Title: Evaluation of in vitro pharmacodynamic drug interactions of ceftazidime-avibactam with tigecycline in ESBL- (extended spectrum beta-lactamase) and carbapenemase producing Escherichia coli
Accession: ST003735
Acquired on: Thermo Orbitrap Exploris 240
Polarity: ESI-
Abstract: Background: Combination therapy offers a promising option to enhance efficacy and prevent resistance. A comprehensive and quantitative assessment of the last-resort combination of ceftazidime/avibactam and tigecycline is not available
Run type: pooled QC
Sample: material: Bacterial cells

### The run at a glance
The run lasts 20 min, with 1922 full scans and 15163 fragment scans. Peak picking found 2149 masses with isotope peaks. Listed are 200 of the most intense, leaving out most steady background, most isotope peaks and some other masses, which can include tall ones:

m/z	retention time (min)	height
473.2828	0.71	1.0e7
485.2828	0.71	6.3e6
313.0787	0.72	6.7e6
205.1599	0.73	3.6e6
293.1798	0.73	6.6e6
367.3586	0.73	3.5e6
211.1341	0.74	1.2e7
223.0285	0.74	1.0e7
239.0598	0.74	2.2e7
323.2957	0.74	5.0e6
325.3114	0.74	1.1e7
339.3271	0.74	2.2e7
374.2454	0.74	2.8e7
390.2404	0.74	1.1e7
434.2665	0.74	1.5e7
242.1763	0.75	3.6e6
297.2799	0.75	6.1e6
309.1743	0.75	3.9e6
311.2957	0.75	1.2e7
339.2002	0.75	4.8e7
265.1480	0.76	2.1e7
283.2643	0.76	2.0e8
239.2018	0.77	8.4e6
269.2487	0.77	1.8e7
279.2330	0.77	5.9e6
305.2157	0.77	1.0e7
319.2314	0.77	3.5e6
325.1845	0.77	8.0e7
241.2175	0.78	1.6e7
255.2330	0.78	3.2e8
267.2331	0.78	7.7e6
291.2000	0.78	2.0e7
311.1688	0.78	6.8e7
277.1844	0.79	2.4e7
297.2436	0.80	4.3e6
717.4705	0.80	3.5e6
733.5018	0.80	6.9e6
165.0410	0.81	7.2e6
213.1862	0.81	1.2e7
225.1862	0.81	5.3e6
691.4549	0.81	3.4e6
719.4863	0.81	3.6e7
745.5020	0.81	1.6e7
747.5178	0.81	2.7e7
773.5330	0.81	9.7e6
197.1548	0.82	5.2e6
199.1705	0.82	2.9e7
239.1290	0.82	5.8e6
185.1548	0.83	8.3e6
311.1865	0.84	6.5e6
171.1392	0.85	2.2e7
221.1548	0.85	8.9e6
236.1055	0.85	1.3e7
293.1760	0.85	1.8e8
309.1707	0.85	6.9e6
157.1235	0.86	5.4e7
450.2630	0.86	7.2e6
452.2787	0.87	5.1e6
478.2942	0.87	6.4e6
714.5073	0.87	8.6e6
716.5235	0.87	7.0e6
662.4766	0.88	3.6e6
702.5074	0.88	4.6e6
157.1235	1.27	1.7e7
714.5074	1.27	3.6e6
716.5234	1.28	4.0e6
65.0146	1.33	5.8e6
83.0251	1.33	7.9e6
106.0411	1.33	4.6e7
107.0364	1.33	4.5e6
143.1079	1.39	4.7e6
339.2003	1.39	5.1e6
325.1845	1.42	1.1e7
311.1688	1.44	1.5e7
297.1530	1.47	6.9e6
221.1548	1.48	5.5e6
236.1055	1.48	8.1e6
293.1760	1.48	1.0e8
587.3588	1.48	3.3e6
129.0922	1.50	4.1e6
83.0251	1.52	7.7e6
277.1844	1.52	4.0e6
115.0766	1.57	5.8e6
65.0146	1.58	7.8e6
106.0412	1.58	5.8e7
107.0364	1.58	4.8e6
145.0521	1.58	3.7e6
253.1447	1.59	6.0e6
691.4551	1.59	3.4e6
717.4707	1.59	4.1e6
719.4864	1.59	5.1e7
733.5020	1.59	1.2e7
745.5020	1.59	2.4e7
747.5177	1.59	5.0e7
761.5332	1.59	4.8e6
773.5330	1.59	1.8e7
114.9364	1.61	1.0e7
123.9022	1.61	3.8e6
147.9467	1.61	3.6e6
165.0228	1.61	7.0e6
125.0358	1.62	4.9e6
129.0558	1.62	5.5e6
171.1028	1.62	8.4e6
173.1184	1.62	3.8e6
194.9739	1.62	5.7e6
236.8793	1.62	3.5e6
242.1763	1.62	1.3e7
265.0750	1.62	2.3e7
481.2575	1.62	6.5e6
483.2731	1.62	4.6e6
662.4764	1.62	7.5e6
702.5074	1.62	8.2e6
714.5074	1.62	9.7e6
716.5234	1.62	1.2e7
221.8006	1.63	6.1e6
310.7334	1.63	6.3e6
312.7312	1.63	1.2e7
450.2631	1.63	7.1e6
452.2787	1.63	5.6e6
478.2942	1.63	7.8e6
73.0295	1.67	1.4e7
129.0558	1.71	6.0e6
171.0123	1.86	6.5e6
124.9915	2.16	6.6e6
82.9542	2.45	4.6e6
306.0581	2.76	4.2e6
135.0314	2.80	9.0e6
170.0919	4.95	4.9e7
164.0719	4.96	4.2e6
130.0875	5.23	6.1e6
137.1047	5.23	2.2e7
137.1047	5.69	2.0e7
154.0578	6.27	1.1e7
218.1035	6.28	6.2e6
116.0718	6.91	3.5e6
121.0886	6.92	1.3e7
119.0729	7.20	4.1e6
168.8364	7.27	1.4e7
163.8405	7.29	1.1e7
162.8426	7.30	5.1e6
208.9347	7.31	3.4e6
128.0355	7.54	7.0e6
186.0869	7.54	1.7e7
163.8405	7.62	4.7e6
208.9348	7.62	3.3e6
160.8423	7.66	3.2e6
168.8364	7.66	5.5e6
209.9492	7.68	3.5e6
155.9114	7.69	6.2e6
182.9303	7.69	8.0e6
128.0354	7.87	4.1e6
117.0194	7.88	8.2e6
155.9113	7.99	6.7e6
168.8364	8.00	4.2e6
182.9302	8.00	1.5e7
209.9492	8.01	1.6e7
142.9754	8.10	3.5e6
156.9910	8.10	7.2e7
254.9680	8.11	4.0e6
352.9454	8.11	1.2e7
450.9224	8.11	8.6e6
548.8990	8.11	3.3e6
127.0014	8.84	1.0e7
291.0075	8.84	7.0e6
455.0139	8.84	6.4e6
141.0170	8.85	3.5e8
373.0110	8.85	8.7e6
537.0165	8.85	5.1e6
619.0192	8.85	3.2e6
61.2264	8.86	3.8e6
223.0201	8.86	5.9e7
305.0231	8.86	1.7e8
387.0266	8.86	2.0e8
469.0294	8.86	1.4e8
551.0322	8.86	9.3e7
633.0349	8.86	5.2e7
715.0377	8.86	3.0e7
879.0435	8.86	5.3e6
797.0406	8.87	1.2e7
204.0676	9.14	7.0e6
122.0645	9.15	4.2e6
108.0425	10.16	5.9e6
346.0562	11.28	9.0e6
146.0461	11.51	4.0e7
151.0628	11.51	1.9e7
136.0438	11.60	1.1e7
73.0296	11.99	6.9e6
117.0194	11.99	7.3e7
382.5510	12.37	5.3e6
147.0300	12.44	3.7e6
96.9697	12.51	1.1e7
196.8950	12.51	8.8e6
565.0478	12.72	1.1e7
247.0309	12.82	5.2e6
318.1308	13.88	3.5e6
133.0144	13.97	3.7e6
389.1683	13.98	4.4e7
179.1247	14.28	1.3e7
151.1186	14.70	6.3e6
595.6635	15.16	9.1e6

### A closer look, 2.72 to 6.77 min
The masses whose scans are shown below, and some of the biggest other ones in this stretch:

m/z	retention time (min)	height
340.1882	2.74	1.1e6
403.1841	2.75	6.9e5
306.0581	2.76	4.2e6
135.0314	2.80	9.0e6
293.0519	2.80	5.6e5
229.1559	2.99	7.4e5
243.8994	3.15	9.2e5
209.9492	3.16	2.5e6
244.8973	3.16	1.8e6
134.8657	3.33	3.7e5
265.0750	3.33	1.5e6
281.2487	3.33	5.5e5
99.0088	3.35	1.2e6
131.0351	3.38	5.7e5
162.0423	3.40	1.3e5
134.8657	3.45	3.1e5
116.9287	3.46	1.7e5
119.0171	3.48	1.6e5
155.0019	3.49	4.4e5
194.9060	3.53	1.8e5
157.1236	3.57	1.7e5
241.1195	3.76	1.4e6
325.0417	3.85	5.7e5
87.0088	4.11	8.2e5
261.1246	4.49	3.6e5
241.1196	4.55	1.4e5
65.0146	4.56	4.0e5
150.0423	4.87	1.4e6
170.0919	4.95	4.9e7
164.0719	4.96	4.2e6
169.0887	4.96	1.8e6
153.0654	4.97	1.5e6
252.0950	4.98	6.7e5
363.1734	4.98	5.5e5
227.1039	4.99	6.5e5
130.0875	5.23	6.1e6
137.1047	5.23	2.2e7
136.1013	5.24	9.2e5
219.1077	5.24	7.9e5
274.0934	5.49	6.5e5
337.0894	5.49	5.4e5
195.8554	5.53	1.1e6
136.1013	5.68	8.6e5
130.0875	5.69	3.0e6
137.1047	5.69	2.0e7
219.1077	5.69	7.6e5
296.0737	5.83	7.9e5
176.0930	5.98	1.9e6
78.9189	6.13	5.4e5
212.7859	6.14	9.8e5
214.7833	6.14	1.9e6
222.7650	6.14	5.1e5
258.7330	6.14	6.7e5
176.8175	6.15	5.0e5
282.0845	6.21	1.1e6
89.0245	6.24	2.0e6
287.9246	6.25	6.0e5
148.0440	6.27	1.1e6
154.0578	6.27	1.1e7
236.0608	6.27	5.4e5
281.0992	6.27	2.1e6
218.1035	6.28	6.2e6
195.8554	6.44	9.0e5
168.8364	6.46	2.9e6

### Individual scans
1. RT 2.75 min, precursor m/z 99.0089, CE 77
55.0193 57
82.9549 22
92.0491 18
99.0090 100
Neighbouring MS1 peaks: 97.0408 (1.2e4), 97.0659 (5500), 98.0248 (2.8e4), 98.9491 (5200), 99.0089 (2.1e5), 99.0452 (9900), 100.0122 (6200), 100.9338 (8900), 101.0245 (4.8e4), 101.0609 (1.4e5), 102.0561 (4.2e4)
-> Ion C4H3O3-, likely [M-H]- of C4H4O3; structure open.
Ranked candidates for C4H4O3 [M-H]-: Succinic anhydride, O=C1CCC(=O)O1: 0.34; not listed: 0.66
Peak formulas, by exact mass: 55.0193 = C3H3O-; 99.0090 = C4H3O3- precursor

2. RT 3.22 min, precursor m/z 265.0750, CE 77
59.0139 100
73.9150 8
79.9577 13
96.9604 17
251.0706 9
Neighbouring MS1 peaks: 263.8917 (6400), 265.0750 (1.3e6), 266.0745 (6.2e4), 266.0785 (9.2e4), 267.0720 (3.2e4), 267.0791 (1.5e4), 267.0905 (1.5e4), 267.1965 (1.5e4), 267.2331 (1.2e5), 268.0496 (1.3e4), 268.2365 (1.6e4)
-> Ion C10H17O6S-, likely [M-H]- of C10H18O6S; structure open. A better scan would help confirm this.
Peak formulas, by exact mass: 59.0139 = C2H3O2-; 96.9604 = HO4S-

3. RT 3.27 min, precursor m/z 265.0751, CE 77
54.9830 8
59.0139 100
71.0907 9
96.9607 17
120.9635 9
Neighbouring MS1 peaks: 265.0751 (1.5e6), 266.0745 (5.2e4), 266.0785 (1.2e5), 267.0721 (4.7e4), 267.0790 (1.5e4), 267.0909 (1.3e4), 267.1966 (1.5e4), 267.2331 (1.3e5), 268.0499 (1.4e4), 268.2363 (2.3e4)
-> Tentative composition C10H17O6S-.
Peak formulas, by exact mass: 59.0139 = C2H3O2-; 96.9607 = HO4S-

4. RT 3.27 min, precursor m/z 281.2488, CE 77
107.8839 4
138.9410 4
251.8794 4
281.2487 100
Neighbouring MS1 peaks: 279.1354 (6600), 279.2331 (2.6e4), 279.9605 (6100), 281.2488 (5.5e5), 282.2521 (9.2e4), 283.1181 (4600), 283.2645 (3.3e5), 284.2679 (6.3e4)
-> Composition C18H33O2-; not identified further. Possibly formed in the source.

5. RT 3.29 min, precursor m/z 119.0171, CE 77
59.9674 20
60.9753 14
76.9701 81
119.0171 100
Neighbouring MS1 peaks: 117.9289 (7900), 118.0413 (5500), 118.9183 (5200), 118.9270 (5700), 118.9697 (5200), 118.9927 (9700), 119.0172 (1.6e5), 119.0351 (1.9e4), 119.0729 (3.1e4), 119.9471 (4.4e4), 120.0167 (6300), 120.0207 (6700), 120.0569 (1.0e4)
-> Tentative composition C4H7O2S-.
Peak formulas, by exact mass: 60.9753 = CHOS-; 76.9701 = CHO2S-; 119.0171 = C4H7O2S- precursor

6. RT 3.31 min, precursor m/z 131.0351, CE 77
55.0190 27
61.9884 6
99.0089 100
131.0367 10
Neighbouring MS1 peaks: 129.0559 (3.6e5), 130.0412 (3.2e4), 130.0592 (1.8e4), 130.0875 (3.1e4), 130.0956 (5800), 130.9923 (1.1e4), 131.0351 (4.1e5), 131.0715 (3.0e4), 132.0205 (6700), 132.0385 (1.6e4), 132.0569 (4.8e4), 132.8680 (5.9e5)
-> Composition C5H7O4-; not identified further.
Peak formulas, by exact mass: 55.0190 = C3H3O-; 99.0089 = C4H3O3-

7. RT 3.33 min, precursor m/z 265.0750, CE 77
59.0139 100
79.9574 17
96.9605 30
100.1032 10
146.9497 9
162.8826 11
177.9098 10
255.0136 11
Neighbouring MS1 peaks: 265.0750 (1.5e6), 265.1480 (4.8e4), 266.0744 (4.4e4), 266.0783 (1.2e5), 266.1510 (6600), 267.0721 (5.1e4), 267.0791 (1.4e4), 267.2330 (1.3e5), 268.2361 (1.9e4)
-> Ion C10H17O6S-, likely [M-H]- of C10H18O6S; structure open. A better scan would help confirm this.
Peak formulas, by exact mass: 59.0139 = C2H3O2-; 96.9605 = HO4S-

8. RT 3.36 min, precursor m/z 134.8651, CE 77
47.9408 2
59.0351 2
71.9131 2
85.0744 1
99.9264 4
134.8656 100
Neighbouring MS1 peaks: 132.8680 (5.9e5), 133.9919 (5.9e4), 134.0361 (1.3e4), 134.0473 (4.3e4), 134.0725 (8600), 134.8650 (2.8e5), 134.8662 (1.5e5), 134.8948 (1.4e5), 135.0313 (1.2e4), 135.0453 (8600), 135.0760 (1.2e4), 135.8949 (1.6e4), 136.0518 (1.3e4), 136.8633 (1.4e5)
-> Reads as inorganic or metal-containing ion. The spectrum may be mixed.

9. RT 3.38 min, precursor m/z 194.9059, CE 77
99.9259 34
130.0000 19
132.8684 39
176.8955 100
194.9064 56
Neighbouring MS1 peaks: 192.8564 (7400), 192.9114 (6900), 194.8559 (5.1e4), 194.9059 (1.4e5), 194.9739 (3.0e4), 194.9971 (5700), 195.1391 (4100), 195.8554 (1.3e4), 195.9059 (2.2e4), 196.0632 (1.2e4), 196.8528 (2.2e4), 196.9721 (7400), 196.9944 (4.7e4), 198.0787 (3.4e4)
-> Reads as inorganic or metal-containing ion. A better scan would help confirm this.

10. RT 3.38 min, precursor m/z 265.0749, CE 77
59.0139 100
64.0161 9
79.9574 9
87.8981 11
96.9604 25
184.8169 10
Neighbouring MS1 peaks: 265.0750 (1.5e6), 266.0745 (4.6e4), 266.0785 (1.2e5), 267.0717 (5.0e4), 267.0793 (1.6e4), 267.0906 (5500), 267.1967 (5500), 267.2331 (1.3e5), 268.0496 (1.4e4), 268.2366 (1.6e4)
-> Ion C10H17O6S-, likely [M-H]- of C10H18O6S; structure open. A better scan would help confirm this.
Peak formulas, by exact mass: 59.0139 = C2H3O2-; 96.9604 = HO4S-

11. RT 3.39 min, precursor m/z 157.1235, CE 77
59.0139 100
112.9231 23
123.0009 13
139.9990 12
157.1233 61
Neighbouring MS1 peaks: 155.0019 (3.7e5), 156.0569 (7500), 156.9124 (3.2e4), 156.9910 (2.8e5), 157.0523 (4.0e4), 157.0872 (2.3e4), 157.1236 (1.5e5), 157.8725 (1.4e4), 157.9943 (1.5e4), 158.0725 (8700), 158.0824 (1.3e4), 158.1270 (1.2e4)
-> Ion C9H17O2-, likely [M-H]- of C9H18O2; structure open. The spectrum may be mixed.
Ranked candidates for C9H18O2 [M-H]-: Heptyl acetate, CCCCCCCOC(C)=O: 0.28; not listed: 0.72
Peak formulas, by exact mass: 59.0139 = C2H3O2-; 157.1233 = C9H17O2- precursor

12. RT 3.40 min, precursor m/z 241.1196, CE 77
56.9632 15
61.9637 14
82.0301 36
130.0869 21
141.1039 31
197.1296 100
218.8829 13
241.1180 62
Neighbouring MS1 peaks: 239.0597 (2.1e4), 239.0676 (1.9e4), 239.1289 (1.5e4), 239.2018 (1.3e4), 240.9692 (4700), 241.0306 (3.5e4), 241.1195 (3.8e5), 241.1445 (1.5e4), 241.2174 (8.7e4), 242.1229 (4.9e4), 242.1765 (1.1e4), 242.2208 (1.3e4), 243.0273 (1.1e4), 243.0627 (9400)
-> Losses from the precursor: CO2 to 197.1296. Formula candidates: C11H17N2O4- 0.77. Top candidate: [M-H]- of C11H18N2O4. If C11H17N2O4-: peaks explained: 197.1296 C10H17N2O2-, 141.1039 C7H13N2O-, 130.0869 C6H12NO2-, 82.0301 C4H4NO-. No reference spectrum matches.

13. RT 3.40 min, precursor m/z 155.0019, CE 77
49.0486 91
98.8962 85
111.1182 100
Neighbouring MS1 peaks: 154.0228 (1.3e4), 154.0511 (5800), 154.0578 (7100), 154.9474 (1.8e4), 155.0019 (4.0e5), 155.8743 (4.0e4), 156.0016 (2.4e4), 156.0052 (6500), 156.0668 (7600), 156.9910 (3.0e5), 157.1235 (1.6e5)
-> Tentative composition C3H7O5S-. A better scan would help confirm this. Some main peaks are unassigned, so the spectrum may be mixed.

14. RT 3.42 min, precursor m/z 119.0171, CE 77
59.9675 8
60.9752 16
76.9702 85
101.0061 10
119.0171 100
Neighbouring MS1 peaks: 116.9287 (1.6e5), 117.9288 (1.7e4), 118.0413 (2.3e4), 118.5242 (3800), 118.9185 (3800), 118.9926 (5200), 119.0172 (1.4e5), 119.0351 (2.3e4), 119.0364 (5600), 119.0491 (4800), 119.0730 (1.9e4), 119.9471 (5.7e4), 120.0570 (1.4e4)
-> Tentative composition C4H7O2S-.
Peak formulas, by exact mass: 60.9752 = CHOS-; 76.9702 = CHO2S-; 101.0061 = C4H5OS-; 119.0171 = C4H7O2S- precursor

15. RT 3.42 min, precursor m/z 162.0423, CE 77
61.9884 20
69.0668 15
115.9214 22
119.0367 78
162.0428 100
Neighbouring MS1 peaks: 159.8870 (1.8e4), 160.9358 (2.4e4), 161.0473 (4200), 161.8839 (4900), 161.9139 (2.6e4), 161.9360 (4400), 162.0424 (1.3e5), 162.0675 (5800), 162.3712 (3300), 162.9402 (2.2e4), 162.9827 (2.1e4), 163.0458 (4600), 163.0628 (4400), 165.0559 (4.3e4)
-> Composition C6H4N5O-; not identified further.
Peak formulas, by exact mass: 119.0367 = C5H3N4-; 162.0428 = C6H4N5O- precursor

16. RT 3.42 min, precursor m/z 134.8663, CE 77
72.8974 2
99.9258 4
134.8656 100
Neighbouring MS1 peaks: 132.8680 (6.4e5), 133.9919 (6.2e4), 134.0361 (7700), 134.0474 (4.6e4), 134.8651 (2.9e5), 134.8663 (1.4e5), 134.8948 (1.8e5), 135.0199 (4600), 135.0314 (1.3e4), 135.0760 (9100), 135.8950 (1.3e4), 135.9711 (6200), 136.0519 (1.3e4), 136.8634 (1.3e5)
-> Reads as inorganic or metal-containing ion. A better scan would help confirm this. The spectrum may be mixed.

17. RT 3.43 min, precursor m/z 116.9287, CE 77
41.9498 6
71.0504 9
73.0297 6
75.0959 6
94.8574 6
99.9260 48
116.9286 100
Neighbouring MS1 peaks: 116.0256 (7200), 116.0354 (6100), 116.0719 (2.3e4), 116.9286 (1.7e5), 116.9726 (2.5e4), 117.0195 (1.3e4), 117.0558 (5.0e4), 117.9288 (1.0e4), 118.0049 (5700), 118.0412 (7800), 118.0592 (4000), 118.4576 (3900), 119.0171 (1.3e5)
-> Formula: undetermined. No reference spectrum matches.

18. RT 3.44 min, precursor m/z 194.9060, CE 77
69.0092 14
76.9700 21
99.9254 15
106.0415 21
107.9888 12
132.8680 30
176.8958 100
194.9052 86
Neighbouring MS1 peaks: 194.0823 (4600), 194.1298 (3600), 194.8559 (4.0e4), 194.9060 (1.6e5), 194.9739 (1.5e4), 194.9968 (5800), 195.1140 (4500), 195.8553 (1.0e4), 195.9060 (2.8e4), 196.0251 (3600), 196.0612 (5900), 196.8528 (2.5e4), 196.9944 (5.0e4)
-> Reads as inorganic or metal-containing ion.

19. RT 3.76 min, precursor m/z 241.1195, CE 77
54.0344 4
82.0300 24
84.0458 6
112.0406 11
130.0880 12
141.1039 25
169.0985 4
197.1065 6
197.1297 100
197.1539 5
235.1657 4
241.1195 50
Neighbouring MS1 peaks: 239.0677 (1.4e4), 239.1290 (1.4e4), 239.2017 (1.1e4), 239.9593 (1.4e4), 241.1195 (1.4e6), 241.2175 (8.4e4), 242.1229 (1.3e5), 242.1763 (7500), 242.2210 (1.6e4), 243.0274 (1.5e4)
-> Ion C11H17N2O4-, likely [M-H]- of C11H18N2O4; structure open.
Ranked candidates for C11H18N2O4 [M-H]-: Pyroglutamylleucine, CC(C)CC(NC(=O)C1CCC(=O)N1)C(=O)O: 0.41; PyroglutamylIsoleucine, CCC(C)C(NC(=O)C1CCC(=O)N1)C(=O)O: 0.28; 2-[(5-oxopyrrolidine-2-carbonyl)amino]hexanoic acid, CCCCC(NC(=O)C1CCC(=O)N1)C(=O)O: 0.05; not listed: 0.26
Peak formulas, by exact mass: 82.0300 = C4H4NO-; 84.0458 = C4H6NO-; 112.0406 = C5H6NO2-; 130.0880 = C6H12NO2-; 141.1039 = C7H13N2O-; 197.1297 = C10H17N2O2-; 241.1195 = C11H17N2O4- precursor

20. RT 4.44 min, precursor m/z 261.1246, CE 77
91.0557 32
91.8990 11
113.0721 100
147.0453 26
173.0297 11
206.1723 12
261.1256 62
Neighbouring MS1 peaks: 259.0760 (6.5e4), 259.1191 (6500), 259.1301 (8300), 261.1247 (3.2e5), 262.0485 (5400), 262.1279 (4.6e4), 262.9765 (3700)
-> Composition C14H17N2O3-; not identified further.
Peak formulas, by exact mass: 91.0557 = C7H7-; 113.0721 = C5H9N2O-; 147.0453 = C9H7O2-; 261.1256 = C14H17N2O3- precursor

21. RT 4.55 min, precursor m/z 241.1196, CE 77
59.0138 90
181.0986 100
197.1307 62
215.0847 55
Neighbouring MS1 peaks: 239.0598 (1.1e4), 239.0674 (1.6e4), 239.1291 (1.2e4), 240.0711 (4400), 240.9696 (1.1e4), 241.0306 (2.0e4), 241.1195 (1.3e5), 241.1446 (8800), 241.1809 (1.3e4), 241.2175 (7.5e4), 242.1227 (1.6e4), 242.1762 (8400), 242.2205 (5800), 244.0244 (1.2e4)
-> Composition C11H17N2O4-; not identified further.
Peak formulas, by exact mass: 59.0138 = C2H3O2-; 181.0986 = C9H13N2O2-; 197.1307 = C10H17N2O2-

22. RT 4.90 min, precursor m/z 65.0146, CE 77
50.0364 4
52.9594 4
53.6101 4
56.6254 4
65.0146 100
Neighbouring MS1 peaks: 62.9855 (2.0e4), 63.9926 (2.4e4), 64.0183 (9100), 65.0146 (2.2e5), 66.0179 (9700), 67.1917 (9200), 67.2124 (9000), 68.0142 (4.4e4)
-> Composition C3HN2-; not identified further. This ion alone may not settle the call.

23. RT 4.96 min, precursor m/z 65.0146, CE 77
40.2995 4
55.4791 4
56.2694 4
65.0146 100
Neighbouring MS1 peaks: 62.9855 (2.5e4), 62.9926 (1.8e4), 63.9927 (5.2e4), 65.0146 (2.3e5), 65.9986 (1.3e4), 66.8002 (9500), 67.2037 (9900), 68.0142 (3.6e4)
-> Tentative composition C3HN2-. A better scan would help confirm this.

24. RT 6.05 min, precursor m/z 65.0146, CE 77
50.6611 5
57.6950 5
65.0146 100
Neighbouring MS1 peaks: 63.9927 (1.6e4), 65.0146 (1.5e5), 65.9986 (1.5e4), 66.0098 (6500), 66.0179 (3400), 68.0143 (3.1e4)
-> Tentative composition C3HN2-. A better scan would help confirm this.

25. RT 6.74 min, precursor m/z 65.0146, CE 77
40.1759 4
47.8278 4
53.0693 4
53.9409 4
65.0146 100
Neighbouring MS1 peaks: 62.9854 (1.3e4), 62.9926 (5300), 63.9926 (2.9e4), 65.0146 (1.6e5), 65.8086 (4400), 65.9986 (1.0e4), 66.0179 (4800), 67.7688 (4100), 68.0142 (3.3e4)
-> Tentative composition C3HN2-. A better scan would help confirm this.

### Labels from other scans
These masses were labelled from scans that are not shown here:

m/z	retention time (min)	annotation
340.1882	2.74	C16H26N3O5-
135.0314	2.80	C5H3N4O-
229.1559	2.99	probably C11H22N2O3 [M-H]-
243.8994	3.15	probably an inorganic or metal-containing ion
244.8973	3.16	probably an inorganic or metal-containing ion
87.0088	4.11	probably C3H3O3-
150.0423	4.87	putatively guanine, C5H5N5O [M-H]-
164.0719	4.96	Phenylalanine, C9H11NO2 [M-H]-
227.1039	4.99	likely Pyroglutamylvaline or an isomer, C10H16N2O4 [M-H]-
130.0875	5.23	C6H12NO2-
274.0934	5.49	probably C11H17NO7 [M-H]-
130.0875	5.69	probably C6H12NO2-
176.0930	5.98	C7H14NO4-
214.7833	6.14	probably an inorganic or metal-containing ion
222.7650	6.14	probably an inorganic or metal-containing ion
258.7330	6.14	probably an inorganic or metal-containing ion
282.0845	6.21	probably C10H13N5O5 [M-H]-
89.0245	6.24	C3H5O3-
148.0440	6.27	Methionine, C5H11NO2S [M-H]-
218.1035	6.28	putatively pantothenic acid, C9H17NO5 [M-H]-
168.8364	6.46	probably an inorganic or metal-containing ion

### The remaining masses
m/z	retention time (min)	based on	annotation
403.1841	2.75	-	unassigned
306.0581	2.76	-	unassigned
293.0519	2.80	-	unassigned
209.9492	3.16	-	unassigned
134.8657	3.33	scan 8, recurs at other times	probably an inorganic or metal-containing ion (perhaps background, or a peak's tail)
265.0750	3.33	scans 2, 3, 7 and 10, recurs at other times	probably C10H18O6S [M-H]- (perhaps background, or a peak's tail)
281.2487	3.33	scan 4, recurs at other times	probably C18H33O2- (perhaps background, or a peak's tail)
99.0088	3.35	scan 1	probably C4H4O3 [M-H]-
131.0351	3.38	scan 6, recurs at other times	C5H7O4- (perhaps background, or a peak's tail)
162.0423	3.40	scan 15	C6H4N5O-
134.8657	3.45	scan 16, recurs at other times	probably an inorganic or metal-containing ion (perhaps background, or a peak's tail)
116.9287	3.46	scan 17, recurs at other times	unassigned (perhaps background, or a peak's tail)
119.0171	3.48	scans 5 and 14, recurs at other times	tentatively C4H7O2S- (perhaps background, or a peak's tail)
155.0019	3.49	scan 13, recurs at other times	tentatively C3H7O5S- (the spectrum may be mixed) (perhaps background, or a peak's tail)
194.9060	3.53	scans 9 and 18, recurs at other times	probably an inorganic or metal-containing ion (perhaps background, or a peak's tail)
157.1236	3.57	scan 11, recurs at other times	probably C9H18O2 [M-H]- (the spectrum may be mixed) (perhaps background, or a peak's tail)
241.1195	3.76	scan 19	probably C11H18N2O4 [M-H]-
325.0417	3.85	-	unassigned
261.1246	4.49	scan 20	C14H17N2O3-
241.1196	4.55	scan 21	C11H17N2O4-
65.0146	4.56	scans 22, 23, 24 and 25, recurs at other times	probably C3HN2- (perhaps background, or a peak's tail)
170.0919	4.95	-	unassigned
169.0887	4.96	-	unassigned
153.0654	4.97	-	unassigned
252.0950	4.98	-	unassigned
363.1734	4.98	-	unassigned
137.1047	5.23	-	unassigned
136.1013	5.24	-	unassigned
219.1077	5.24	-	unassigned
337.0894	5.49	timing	probably [M+NO3]- of the molecule that gives 274.0934 (C11H17NO7)
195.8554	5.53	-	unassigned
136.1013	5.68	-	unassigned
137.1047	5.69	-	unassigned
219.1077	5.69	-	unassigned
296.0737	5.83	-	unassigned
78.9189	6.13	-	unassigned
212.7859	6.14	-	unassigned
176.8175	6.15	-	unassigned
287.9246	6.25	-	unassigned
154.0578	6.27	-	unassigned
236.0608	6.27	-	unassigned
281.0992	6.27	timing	probably [M+NO3]- of the molecule that gives 218.1035 (putatively pantothenic acid)
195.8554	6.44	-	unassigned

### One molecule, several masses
- At 5.49 min, 2 masses probably come from one molecule, C11H17NO7: 274.0934 [M-H]- and 337.0894 [M+NO3]-.
- At 6.28 min, 2 masses probably come from one molecule, putatively pantothenic acid (C9H17NO5): 218.1035 [M-H]- and 281.0992 [M+NO3]-.